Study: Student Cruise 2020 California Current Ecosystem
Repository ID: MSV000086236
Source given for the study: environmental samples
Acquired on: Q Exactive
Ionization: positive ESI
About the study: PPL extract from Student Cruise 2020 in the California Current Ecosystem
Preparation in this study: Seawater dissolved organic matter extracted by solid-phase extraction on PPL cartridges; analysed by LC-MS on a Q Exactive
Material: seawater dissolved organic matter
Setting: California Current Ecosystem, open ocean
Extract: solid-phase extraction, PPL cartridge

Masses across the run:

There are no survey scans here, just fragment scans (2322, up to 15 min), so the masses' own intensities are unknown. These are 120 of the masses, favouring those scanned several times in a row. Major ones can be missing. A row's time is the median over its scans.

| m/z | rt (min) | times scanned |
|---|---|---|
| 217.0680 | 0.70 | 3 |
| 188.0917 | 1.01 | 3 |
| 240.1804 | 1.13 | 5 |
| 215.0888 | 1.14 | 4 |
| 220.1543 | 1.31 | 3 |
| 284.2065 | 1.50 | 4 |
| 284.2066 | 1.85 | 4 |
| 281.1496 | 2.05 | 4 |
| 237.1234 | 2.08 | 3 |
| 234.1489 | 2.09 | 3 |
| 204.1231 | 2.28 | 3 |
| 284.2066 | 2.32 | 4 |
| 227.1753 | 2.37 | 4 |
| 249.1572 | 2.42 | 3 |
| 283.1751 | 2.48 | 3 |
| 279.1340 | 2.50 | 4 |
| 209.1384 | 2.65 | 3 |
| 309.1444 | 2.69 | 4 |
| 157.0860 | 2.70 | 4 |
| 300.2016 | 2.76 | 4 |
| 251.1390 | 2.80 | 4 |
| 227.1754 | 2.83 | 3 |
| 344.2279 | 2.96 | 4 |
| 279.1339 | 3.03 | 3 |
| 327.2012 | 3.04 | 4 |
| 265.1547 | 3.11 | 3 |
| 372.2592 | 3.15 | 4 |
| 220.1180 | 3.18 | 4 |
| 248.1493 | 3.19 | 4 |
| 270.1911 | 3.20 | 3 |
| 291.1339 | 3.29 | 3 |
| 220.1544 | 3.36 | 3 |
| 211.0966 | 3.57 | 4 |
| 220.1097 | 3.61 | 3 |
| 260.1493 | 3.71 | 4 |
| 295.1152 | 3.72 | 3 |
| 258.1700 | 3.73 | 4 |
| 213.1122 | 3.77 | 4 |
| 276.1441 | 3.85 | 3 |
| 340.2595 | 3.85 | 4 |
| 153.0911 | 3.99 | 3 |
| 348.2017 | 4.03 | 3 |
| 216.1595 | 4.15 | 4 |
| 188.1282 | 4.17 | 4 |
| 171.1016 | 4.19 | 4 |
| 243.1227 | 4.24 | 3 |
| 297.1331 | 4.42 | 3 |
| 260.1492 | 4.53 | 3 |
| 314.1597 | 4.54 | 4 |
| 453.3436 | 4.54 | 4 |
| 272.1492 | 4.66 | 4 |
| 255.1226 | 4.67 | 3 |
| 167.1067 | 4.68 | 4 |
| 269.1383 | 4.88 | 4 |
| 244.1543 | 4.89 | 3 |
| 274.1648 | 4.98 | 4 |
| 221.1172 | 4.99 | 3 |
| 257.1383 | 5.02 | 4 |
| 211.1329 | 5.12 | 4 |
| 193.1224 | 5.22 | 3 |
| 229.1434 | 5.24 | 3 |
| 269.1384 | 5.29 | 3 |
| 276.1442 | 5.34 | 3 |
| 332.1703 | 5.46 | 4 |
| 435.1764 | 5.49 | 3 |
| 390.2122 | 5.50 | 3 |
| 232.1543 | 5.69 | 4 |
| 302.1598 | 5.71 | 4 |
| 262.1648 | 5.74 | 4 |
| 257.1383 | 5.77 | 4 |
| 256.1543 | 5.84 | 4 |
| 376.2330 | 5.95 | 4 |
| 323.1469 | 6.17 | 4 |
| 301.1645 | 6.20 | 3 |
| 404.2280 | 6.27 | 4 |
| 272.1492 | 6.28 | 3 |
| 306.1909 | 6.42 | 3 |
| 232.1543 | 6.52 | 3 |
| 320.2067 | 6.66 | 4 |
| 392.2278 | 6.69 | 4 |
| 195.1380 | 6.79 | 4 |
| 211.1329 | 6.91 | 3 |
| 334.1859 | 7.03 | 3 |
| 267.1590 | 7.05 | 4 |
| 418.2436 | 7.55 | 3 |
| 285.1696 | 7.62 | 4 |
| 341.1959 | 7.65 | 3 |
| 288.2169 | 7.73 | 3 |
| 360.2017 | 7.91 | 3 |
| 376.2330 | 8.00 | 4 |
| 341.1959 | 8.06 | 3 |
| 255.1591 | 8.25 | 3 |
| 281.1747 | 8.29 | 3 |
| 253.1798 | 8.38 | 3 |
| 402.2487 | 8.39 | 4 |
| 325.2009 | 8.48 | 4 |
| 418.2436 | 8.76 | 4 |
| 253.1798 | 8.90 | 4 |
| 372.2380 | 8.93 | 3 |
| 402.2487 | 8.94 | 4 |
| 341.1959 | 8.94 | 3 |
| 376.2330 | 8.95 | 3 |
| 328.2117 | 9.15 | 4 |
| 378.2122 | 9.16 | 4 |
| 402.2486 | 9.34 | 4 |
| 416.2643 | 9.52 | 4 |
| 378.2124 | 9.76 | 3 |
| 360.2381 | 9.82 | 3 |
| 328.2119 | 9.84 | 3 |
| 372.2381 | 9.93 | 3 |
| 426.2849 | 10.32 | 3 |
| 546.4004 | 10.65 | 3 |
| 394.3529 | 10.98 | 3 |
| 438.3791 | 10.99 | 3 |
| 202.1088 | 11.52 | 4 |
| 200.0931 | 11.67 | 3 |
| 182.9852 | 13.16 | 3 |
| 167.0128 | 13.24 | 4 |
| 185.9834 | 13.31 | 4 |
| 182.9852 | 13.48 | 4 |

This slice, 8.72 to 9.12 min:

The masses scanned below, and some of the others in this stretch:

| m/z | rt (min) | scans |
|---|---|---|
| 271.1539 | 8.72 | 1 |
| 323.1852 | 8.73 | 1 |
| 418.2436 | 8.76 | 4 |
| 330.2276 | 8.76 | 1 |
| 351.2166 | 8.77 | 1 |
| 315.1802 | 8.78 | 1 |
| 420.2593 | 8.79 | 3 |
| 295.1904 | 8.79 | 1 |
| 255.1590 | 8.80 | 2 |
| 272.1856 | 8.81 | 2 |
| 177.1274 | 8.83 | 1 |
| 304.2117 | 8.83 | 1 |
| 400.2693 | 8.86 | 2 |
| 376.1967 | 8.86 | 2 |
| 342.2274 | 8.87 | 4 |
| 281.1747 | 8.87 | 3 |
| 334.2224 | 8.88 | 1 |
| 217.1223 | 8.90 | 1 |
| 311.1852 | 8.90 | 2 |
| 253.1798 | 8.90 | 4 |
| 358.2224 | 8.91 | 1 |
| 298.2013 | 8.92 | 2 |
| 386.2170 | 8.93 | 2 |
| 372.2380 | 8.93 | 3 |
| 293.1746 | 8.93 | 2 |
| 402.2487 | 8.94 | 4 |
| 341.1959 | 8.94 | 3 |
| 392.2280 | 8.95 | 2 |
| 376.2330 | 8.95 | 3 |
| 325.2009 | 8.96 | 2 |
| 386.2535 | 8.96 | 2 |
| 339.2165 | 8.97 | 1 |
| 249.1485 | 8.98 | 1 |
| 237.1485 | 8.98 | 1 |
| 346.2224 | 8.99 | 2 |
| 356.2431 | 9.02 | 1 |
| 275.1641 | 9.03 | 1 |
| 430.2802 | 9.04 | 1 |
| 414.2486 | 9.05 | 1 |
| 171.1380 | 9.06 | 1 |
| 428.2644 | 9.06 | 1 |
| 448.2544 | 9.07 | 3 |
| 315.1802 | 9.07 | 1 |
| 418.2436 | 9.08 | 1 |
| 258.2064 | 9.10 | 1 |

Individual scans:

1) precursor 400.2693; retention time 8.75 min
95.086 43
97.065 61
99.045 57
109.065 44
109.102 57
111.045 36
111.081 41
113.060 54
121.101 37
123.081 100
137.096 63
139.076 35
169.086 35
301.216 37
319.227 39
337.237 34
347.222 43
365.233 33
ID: Likely formula C21H34O6 ([M+NH4]+, ion C21H38NO6+).
Peak assignments: 95.086 = C7H11+; 97.065 = C6H9O+; 99.045 = C5H7O2+; 109.065 = C7H9O+; 109.102 = C8H13+; 111.045 = C6H7O2+; 111.081 = C7H11O+; 113.060 = C6H9O2+; 139.076 = C8H11O2+; 169.086 = C9H13O3+; 319.227 = C20H31O3+; 365.233 = C21H33O5+ (loss of H2O + NH3)

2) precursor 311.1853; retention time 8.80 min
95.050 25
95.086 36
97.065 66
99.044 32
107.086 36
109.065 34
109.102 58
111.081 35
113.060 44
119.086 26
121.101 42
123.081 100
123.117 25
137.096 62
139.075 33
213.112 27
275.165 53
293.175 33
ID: The ion is C17H27O5+.
Peak assignments: 95.050 = C6H7O+; 95.086 = C7H11+; 97.065 = C6H9O+; 99.044 = C5H7O2+; 107.086 = C8H11+; 109.065 = C7H9O+; 109.102 = C8H13+; 111.081 = C7H11O+; 113.060 = C6H9O2+; 119.086 = C9H11+; 123.117 = C9H15+; 139.075 = C8H11O2+; 213.112 = C11H17O4+ (loss of C6H10O); 275.165 = C17H23O3+ (loss of 2 H2O); 293.175 = C17H25O4+ (loss of H2O)

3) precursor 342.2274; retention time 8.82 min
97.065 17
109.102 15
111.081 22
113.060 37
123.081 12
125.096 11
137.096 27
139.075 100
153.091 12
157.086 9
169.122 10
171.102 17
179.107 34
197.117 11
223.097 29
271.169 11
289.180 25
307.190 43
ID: Likely formula C18H28O5 ([M+NH4]+, ion C18H32NO5+).
Peak assignments: 97.065 = C6H9O+; 109.102 = C8H13+; 111.081 = C7H11O+; 113.060 = C6H9O2+; 125.096 = C8H13O+; 139.075 = C8H11O2+; 153.091 = C9H13O2+; 157.086 = C8H13O3+; 169.122 = C10H17O2+; 171.102 = C9H15O3+; 179.107 = C11H15O2+; 197.117 = C11H17O3+

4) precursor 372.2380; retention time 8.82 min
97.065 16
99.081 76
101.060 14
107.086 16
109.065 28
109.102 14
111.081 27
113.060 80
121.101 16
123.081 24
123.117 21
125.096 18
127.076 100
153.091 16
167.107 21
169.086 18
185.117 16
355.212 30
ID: Likely formula C19H30O6 ([M+NH4]+, ion C19H34NO6+).
Peak assignments: 97.065 = C6H9O+; 99.081 = C6H11O+; 101.060 = C5H9O2+; 107.086 = C8H11+; 109.065 = C7H9O+; 109.102 = C8H13+; 111.081 = C7H11O+; 113.060 = C6H9O2+; 123.117 = C9H15+; 125.096 = C8H13O+; 127.076 = C7H11O2+; 153.091 = C9H13O2+; 167.107 = C10H15O2+; 169.086 = C9H13O3+; 185.117 = C10H17O3+; 355.212 = C19H31O6+ (loss of NH3)

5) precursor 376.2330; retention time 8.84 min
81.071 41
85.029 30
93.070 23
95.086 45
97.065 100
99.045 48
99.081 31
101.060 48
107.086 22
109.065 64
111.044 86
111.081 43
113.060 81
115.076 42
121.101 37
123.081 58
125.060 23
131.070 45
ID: Likely formula C18H30O7 ([M+NH4]+, ion C18H34NO7+).
Peak assignments: 81.071 = C6H9+; 85.029 = C4H5O2+; 93.070 = C7H9+; 95.086 = C7H11+; 97.065 = C6H9O+; 99.045 = C5H7O2+; 99.081 = C6H11O+; 101.060 = C5H9O2+; 107.086 = C8H11+; 109.065 = C7H9O+; 111.044 = C6H7O2+; 111.081 = C7H11O+; 113.060 = C6H9O2+; 115.076 = C6H11O2+; 125.060 = C7H9O2+; 131.070 = C6H11O3+

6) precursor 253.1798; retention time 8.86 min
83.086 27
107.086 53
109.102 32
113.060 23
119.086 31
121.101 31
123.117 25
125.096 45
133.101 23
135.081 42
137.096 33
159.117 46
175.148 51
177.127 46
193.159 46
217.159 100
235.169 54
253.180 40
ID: The ion is C15H25O3+.
Peak assignments: 83.086 = C6H11+; 107.086 = C8H11+; 109.102 = C8H13+; 113.060 = C6H9O2+; 119.086 = C9H11+; 123.117 = C9H15+; 125.096 = C8H13O+; 133.101 = C10H13+; 135.081 = C9H11O+; 159.117 = C12H15+; 175.148 = C13H19+ (loss of C2H6O3); 177.127 = C12H17O+ (loss of C3H8O2); 193.159 = C13H21O+ (loss of C2H4O2); 217.159 = C15H21O+ (loss of 2 H2O); 235.169 = C15H23O2+ (loss of H2O); 253.180 = precursor

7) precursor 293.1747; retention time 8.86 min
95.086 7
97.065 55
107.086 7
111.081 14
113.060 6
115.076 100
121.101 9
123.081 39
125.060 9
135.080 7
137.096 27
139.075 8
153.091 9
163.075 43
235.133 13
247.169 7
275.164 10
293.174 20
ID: The ion is C17H25O4+.
Peak assignments: 95.086 = C7H11+; 97.065 = C6H9O+; 107.086 = C8H11+; 111.081 = C7H11O+; 113.060 = C6H9O2+; 115.076 = C6H11O2+; 125.060 = C7H9O2+; 135.080 = C9H11O+; 139.075 = C8H11O2+; 153.091 = C9H13O2+; 163.075 = C10H11O2+; 235.133 = C14H19O3+ (loss of C3H6O); 247.169 = C16H23O2+ (loss of CH2O2); 275.164 = C17H23O3+ (loss of H2O); 293.174 = precursor

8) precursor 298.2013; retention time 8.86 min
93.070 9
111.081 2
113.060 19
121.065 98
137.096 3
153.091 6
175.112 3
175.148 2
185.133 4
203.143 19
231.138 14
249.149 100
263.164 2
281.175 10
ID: Likely formula C16H24O4 ([M+NH4]+, ion C16H28NO4+).
Peak assignments: 93.070 = C7H9+; 113.060 = C6H9O2+; 121.065 = C8H9O+; 153.091 = C9H13O2+; 203.143 = C14H19O+; 231.138 = C15H19O2+; 249.149 = C15H21O3+

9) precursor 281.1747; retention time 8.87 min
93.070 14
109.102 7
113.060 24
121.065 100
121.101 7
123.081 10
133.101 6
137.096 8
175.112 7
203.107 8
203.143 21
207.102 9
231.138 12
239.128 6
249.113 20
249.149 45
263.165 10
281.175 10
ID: Appears at about the same time as scan 8, and the two masses fit one molecule, C16H24O4, as [M+NH4]+ there and [M+H]+ here. The ion is then C16H25O4+.
Peak assignments: 93.070 = C7H9+; 109.102 = C8H13+; 113.060 = C6H9O2+; 121.065 = C8H9O+; 133.101 = C10H13+; 175.112 = C12H15O+; 203.107 = C13H15O2+; 203.143 = C14H19O+ (loss of C2H6O3); 207.102 = C12H15O3+ (loss of C4H10O); 231.138 = C15H19O2+; 239.128 = C13H19O4+ (loss of C3H6); 249.149 = C15H21O3+ (loss of CH4O); 263.165 = C16H23O3+ (loss of H2O); 281.175 = precursor

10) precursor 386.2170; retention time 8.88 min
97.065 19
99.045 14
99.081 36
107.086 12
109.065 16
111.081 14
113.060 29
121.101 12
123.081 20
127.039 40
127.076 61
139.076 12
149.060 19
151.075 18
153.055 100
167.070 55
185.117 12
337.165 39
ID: Likely formula C19H28O7 ([M+NH4]+, ion C19H32NO7+).
Peak assignments: 97.065 = C6H9O+; 99.045 = C5H7O2+; 99.081 = C6H11O+; 107.086 = C8H11+; 109.065 = C7H9O+; 111.081 = C7H11O+; 113.060 = C6H9O2+; 127.039 = C6H7O3+; 127.076 = C7H11O2+; 139.076 = C8H11O2+; 149.060 = C9H9O2+; 151.075 = C9H11O2+; 153.055 = C8H9O3+; 167.070 = C9H11O3+; 185.117 = C10H17O3+

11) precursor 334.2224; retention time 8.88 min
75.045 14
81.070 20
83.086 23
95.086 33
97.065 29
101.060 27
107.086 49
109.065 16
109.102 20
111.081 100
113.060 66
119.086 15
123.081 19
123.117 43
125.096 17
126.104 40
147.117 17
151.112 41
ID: Tentative composition C16H32NO6+.
Peak assignments: 75.045 = C3H7O2+; 81.070 = C6H9+; 83.086 = C6H11+; 95.086 = C7H11+; 97.065 = C6H9O+; 101.060 = C5H9O2+; 107.086 = C8H11+; 109.065 = C7H9O+; 109.102 = C8H13+; 111.081 = C7H11O+; 113.060 = C6H9O2+; 119.086 = C9H11+; 123.117 = C9H15+; 125.096 = C8H13O+; 147.117 = C11H15+; 151.112 = C10H15O+

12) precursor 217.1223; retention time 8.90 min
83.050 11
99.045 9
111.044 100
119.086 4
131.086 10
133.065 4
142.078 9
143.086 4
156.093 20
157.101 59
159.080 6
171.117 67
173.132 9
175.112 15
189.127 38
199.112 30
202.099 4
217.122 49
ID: The ion is C14H17O2+.
Peak assignments: 83.050 = C5H7O+; 99.045 = C5H7O2+; 111.044 = C6H7O2+; 119.086 = C9H11+ (loss of C5H6O2); 131.086 = C10H11+ (loss of C4H6O2); 133.065 = C9H9O+ (loss of C5H8O); 143.086 = C11H11+ (loss of C3H6O2); 156.093 = C12H12+•; 157.101 = C12H13+ (loss of C2H4O2); 159.080 = C11H11O+ (loss of C3H6O); 171.117 = C13H15+ (loss of CH2O2); 173.132 = C13H17+ (loss of CO2); 175.112 = C12H15O+ (loss of C2H2O); 189.127 = C13H17O+ (loss of CO); 199.112 = C14H15O+ (loss of H2O); 217.122 = precursor

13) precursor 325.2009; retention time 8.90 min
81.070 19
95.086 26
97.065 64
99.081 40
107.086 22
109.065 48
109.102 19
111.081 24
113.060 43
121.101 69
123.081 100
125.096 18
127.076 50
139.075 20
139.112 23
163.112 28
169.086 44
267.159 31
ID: The ion is C18H29O5+.
Peak assignments: 81.070 = C6H9+; 95.086 = C7H11+; 97.065 = C6H9O+; 99.081 = C6H11O+; 107.086 = C8H11+; 109.065 = C7H9O+; 109.102 = C8H13+; 111.081 = C7H11O+; 113.060 = C6H9O2+; 125.096 = C8H13O+; 127.076 = C7H11O2+; 139.075 = C8H11O2+; 139.112 = C9H15O+; 163.112 = C11H15O+; 169.086 = C9H13O3+

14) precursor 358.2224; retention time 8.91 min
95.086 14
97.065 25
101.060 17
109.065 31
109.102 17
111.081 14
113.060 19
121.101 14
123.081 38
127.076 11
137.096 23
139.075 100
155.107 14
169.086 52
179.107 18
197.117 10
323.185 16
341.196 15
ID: Likely formula C18H28O6 ([M+NH4]+, ion C18H32NO6+).
Peak assignments: 95.086 = C7H11+; 97.065 = C6H9O+; 101.060 = C5H9O2+; 109.065 = C7H9O+; 109.102 = C8H13+; 111.081 = C7H11O+; 113.060 = C6H9O2+; 127.076 = C7H11O2+; 139.075 = C8H11O2+; 155.107 = C9H15O2+; 169.086 = C9H13O3+; 179.107 = C11H15O2+; 197.117 = C11H17O3+; 341.196 = C18H29O6+ (loss of NH3)

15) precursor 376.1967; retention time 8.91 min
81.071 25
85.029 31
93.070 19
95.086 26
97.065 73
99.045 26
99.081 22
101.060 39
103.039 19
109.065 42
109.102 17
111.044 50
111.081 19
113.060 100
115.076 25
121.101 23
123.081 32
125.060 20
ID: Likely formula C17H26O8 ([M+NH4]+, ion C17H30NO8+).
Peak assignments: 81.071 = C6H9+; 85.029 = C4H5O2+; 93.070 = C7H9+; 95.086 = C7H11+; 97.065 = C6H9O+; 99.045 = C5H7O2+; 99.081 = C6H11O+; 101.060 = C5H9O2+; 103.039 = C4H7O3+; 109.065 = C7H9O+; 109.102 = C8H13+; 111.044 = C6H7O2+; 111.081 = C7H11O+; 113.060 = C6H9O2+; 115.076 = C6H11O2+; 125.060 = C7H9O2+

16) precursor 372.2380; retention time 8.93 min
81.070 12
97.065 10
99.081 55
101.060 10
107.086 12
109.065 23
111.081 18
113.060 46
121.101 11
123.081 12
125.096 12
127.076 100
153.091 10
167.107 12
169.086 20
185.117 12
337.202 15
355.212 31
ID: Likely formula C19H30O6 ([M+NH4]+, ion C19H34NO6+).
Peak assignments: 81.070 = C6H9+; 97.065 = C6H9O+; 99.081 = C6H11O+; 101.060 = C5H9O2+; 107.086 = C8H11+; 109.065 = C7H9O+; 111.081 = C7H11O+; 113.060 = C6H9O2+; 125.096 = C8H13O+; 127.076 = C7H11O2+; 153.091 = C9H13O2+; 167.107 = C10H15O2+; 169.086 = C9H13O3+; 185.117 = C10H17O3+; 337.202 = C19H29O5+ (loss of H2O + NH3); 355.212 = C19H31O6+ (loss of NH3)

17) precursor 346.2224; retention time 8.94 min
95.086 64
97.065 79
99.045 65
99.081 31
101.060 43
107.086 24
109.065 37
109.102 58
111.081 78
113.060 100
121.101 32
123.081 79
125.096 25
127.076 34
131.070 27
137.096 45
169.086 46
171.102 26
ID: The ion is C17H32NO6+.
Peak assignments: 95.086 = C7H11+; 97.065 = C6H9O+; 99.045 = C5H7O2+; 99.081 = C6H11O+; 101.060 = C5H9O2+; 107.086 = C8H11+; 109.065 = C7H9O+; 109.102 = C8H13+; 111.081 = C7H11O+; 113.060 = C6H9O2+; 125.096 = C8H13O+; 127.076 = C7H11O2+; 131.070 = C6H11O3+; 169.086 = C9H13O3+; 171.102 = C9H15O3+

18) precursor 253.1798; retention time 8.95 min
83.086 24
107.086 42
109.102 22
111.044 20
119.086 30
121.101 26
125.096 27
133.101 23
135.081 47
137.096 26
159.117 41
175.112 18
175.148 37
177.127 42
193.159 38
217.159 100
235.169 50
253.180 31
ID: Likely formula C15H24O3 ([M+H]+, ion C15H25O3+).
Peak assignments: 83.086 = C6H11+; 107.086 = C8H11+; 109.102 = C8H13+; 111.044 = C6H7O2+; 119.086 = C9H11+; 125.096 = C8H13O+; 133.101 = C10H13+; 135.081 = C9H11O+; 159.117 = C12H15+; 175.112 = C12H15O+; 175.148 = C13H19+ (loss of C2H6O3); 177.127 = C12H17O+ (loss of C3H8O2); 193.159 = C13H21O+ (loss of C2H4O2); 217.159 = C15H21O+ (loss of 2 H2O); 235.169 = C15H23O2+ (loss of H2O); 253.180 = precursor

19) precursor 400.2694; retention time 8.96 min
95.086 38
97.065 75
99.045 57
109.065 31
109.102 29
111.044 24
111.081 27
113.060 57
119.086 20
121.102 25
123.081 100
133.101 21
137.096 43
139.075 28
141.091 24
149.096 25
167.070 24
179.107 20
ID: Likely formula C21H34O6 ([M+NH4]+, ion C21H38NO6+).
Peak assignments: 95.086 = C7H11+; 97.065 = C6H9O+; 99.045 = C5H7O2+; 109.065 = C7H9O+; 109.102 = C8H13+; 111.044 = C6H7O2+; 111.081 = C7H11O+; 113.060 = C6H9O2+; 119.086 = C9H11+; 133.101 = C10H13+; 139.075 = C8H11O2+; 141.091 = C8H13O2+; 149.096 = C10H13O+; 167.070 = C9H11O3+; 179.107 = C11H15O2+

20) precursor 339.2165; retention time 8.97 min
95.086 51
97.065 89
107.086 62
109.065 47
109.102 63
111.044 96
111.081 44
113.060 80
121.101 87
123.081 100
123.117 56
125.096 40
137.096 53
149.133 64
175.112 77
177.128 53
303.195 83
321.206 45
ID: Tentative composition C19H31O5+. This ion alone may not settle the call.
Peak assignments: 95.086 = C7H11+; 97.065 = C6H9O+; 107.086 = C8H11+; 109.065 = C7H9O+; 109.102 = C8H13+; 111.044 = C6H7O2+; 111.081 = C7H11O+; 113.060 = C6H9O2+; 123.117 = C9H15+; 125.096 = C8H13O+; 149.133 = C11H17+; 175.112 = C12H15O+; 177.128 = C12H17O+

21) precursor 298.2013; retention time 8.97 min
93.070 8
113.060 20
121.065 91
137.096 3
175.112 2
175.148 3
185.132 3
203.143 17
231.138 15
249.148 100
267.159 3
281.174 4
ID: Likely formula C16H24O4 ([M+NH4]+, ion C16H28NO4+).
Peak assignments: 93.070 = C7H9+; 113.060 = C6H9O2+; 121.065 = C8H9O+; 203.143 = C14H19O+; 231.138 = C15H19O2+; 249.148 = C15H21O3+

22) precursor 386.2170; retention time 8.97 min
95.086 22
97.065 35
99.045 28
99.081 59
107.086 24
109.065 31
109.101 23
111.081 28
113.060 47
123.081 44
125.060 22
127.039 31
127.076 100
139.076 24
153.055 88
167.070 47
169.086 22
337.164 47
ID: Likely formula C19H28O7 ([M+NH4]+, ion C19H32NO7+).
Peak assignments: 95.086 = C7H11+; 97.065 = C6H9O+; 99.045 = C5H7O2+; 99.081 = C6H11O+; 107.086 = C8H11+; 109.065 = C7H9O+; 109.101 = C8H13+; 111.081 = C7H11O+; 113.060 = C6H9O2+; 125.060 = C7H9O2+; 127.039 = C6H7O3+; 127.076 = C7H11O2+; 139.076 = C8H11O2+; 153.055 = C8H9O3+; 167.070 = C9H11O3+; 169.086 = C9H13O3+

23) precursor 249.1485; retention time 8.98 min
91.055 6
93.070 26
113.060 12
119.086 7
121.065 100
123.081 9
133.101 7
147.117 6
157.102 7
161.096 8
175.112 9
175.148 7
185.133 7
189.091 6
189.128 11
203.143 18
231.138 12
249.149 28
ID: The ion is C15H21O3+.
Peak assignments: 91.055 = C7H7+; 93.070 = C7H9+; 113.060 = C6H9O2+; 119.086 = C9H11+; 121.065 = C8H9O+; 133.101 = C10H13+; 147.117 = C11H15+; 157.102 = C12H13+ (loss of C3H8O3); 161.096 = C11H13O+ (loss of C4H8O2); 175.112 = C12H15O+ (loss of C3H6O2); 175.148 = C13H19+ (loss of C2H2O3); 185.133 = C14H17+ (loss of CH2O2 + H2O); 189.091 = C12H13O2+ (loss of C3H8O); 189.128 = C13H17O+ (loss of C2H4O2); 203.143 = C14H19O+ (loss of CH2O2); 231.138 = C15H19O2+ (loss of H2O); 249.149 = precursor

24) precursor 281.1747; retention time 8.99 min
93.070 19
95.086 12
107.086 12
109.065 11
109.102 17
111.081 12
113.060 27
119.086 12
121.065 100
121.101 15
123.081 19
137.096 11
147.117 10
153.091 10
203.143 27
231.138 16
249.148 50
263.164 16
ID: Elutes with scan 8, and together they fit one molecule, C16H24O4, as [M+NH4]+ there and [M+H]+ here. So this ion is probably C16H25O4+.
Peak assignments: 93.070 = C7H9+; 95.086 = C7H11+; 107.086 = C8H11+; 109.065 = C7H9O+; 109.102 = C8H13+; 111.081 = C7H11O+; 113.060 = C6H9O2+; 119.086 = C9H11+; 121.065 = C8H9O+; 147.117 = C11H15+; 153.091 = C9H13O2+; 203.143 = C14H19O+ (loss of C2H6O3); 231.138 = C15H19O2+; 249.148 = C15H21O3+ (loss of CH4O); 263.164 = C16H23O3+ (loss of H2O)

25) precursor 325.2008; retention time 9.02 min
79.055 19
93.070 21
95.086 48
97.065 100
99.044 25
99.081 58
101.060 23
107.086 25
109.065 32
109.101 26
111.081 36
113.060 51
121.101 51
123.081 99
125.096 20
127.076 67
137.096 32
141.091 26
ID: Tentative composition C18H29O5+.
Peak assignments: 79.055 = C6H7+; 93.070 = C7H9+; 95.086 = C7H11+; 97.065 = C6H9O+; 99.044 = C5H7O2+; 99.081 = C6H11O+; 101.060 = C5H9O2+; 107.086 = C8H11+; 109.065 = C7H9O+; 109.101 = C8H13+; 111.081 = C7H11O+; 113.060 = C6H9O2+; 125.096 = C8H13O+; 127.076 = C7H11O2+; 141.091 = C8H13O2+

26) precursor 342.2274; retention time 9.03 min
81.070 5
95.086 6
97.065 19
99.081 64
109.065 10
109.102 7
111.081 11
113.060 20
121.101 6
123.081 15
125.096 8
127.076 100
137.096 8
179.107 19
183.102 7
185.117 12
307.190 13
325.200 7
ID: The ion is C18H32NO5+.
Peak assignments: 81.070 = C6H9+; 95.086 = C7H11+; 97.065 = C6H9O+; 99.081 = C6H11O+; 109.065 = C7H9O+; 109.102 = C8H13+; 111.081 = C7H11O+; 113.060 = C6H9O2+; 125.096 = C8H13O+; 127.076 = C7H11O2+; 179.107 = C11H15O2+; 183.102 = C10H15O3+; 185.117 = C10H17O3+

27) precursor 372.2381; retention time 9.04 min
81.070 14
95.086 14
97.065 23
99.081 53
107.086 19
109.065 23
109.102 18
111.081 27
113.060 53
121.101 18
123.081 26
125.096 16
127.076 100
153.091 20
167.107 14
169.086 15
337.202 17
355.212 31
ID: Likely formula C19H30O6 ([M+NH4]+, ion C19H34NO6+).
Peak assignments: 81.070 = C6H9+; 95.086 = C7H11+; 97.065 = C6H9O+; 99.081 = C6H11O+; 107.086 = C8H11+; 109.065 = C7H9O+; 109.102 = C8H13+; 111.081 = C7H11O+; 113.060 = C6H9O2+; 125.096 = C8H13O+; 127.076 = C7H11O2+; 153.091 = C9H13O2+; 167.107 = C10H15O2+; 169.086 = C9H13O3+; 337.202 = C19H29O5+ (loss of H2O + NH3); 355.212 = C19H31O6+ (loss of NH3)

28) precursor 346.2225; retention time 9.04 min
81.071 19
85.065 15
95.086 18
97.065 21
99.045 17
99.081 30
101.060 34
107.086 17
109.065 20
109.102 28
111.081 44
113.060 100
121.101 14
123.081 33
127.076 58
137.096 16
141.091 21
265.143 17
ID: The ion is C17H32NO6+.
Peak assignments: 81.071 = C6H9+; 85.065 = C5H9O+; 95.086 = C7H11+; 97.065 = C6H9O+; 99.045 = C5H7O2+; 99.081 = C6H11O+; 101.060 = C5H9O2+; 107.086 = C8H11+; 109.065 = C7H9O+; 109.102 = C8H13+; 111.081 = C7H11O+; 113.060 = C6H9O2+; 127.076 = C7H11O2+; 141.091 = C8H13O2+

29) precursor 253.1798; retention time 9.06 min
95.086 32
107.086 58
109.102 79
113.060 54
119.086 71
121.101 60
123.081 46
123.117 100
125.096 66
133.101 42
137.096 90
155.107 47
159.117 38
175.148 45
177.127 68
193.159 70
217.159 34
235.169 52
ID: The ion is C15H25O3+.
Peak assignments: 95.086 = C7H11+; 107.086 = C8H11+; 109.102 = C8H13+; 113.060 = C6H9O2+; 119.086 = C9H11+; 123.117 = C9H15+; 125.096 = C8H13O+; 133.101 = C10H13+; 155.107 = C9H15O2+ (loss of C6H10O); 159.117 = C12H15+; 175.148 = C13H19+ (loss of C2H6O3); 177.127 = C12H17O+ (loss of C3H8O2); 193.159 = C13H21O+ (loss of C2H4O2); 217.159 = C15H21O+ (loss of 2 H2O); 235.169 = C15H23O2+ (loss of H2O)

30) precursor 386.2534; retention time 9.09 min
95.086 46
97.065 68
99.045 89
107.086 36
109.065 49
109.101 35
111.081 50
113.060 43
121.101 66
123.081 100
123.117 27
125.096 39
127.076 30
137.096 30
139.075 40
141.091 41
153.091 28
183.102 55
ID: Tentative composition C20H36NO6+.
Peak assignments: 95.086 = C7H11+; 97.065 = C6H9O+; 99.045 = C5H7O2+; 107.086 = C8H11+; 109.065 = C7H9O+; 109.101 = C8H13+; 111.081 = C7H11O+; 113.060 = C6H9O2+; 123.117 = C9H15+; 125.096 = C8H13O+; 127.076 = C7H11O2+; 139.075 = C8H11O2+; 141.091 = C8H13O2+; 153.091 = C9H13O2+; 183.102 = C10H15O3+

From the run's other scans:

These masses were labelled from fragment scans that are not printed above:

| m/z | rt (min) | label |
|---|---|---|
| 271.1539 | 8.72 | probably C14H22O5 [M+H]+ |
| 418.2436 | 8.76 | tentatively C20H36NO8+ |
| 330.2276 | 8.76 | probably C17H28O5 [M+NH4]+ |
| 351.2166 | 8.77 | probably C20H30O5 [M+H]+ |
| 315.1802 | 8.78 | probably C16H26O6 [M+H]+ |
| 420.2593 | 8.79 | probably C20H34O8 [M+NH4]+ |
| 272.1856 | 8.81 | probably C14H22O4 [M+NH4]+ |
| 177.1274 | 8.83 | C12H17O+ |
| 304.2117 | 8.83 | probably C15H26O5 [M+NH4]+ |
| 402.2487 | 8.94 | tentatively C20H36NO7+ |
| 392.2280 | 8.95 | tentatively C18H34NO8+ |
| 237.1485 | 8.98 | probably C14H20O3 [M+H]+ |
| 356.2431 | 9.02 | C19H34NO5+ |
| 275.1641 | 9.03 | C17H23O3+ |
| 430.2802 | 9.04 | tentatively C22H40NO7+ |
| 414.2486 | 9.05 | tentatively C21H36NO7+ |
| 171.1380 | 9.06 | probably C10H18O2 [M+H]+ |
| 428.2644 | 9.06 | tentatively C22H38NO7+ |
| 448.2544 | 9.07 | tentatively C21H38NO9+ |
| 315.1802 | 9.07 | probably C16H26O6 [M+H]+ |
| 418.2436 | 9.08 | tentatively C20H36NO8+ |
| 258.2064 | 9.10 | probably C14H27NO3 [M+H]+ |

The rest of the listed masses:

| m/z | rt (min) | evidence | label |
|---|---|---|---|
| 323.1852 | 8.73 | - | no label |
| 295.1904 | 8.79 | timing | probably [M+H-H2O]+ of the molecule that gives 330.2276 (C17H28O5) |
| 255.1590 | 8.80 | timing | probably [M+H]+ of the molecule that gives 272.1856 (C14H22O4) |
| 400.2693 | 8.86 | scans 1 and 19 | probably C21H34O6 [M+NH4]+ |
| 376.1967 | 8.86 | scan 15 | probably C17H26O8 [M+NH4]+ |
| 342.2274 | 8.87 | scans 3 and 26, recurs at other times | probably C18H28O5 [M+NH4]+ (perhaps background, or a peak's tail) |
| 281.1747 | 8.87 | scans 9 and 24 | probably C16H24O4 [M+H]+ |
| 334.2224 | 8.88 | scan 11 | tentatively C16H32NO6+ |
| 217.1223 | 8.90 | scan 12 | C14H17O2+ |
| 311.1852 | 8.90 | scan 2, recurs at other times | C17H27O5+ (perhaps background, or a peak's tail) |
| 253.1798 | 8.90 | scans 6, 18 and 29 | probably C15H24O3 [M+H]+ |
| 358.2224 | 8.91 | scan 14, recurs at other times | probably C18H28O6 [M+NH4]+ (perhaps background, or a peak's tail) |
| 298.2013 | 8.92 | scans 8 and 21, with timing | probably [M+NH4]+ of the molecule that gives 281.1747 (C16H24O4) |
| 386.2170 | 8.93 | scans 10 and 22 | probably C19H28O7 [M+NH4]+ |
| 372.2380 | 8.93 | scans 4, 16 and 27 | probably C19H30O6 [M+NH4]+ |
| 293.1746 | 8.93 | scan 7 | C17H25O4+ |
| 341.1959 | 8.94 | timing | probably [M+H-H2O]+ of the molecule that gives 376.2330 (C18H30O7) |
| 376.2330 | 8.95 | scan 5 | probably C18H30O7 [M+NH4]+ |
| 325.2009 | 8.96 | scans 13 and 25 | C18H29O5+ |
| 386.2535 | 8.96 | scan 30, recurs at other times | tentatively C20H36NO6+ (perhaps background, or a peak's tail) |
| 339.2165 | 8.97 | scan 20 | tentatively C19H31O5+ |
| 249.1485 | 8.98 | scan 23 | C15H21O3+ |
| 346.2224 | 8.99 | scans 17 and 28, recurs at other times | C17H32NO6+ (perhaps background, or a peak's tail) |

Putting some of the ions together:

- At 8.76 min, 2 masses probably come from one molecule, C17H28O5: 330.2276 [M+NH4]+ and 295.1904 [M+H-H2O]+.
- At 8.81 min, 2 masses probably come from one molecule, C14H22O4: 272.1856 [M+NH4]+ and 255.1590 [M+H]+.
- At 8.87 min, 2 masses probably come from one molecule, C16H24O4: 281.1747 [M+H]+ and 298.2013 [M+NH4]+.
- At 8.95 min, 2 masses probably come from one molecule, C18H30O7: 376.2330 [M+NH4]+ and 341.1959 [M+H-H2O]+.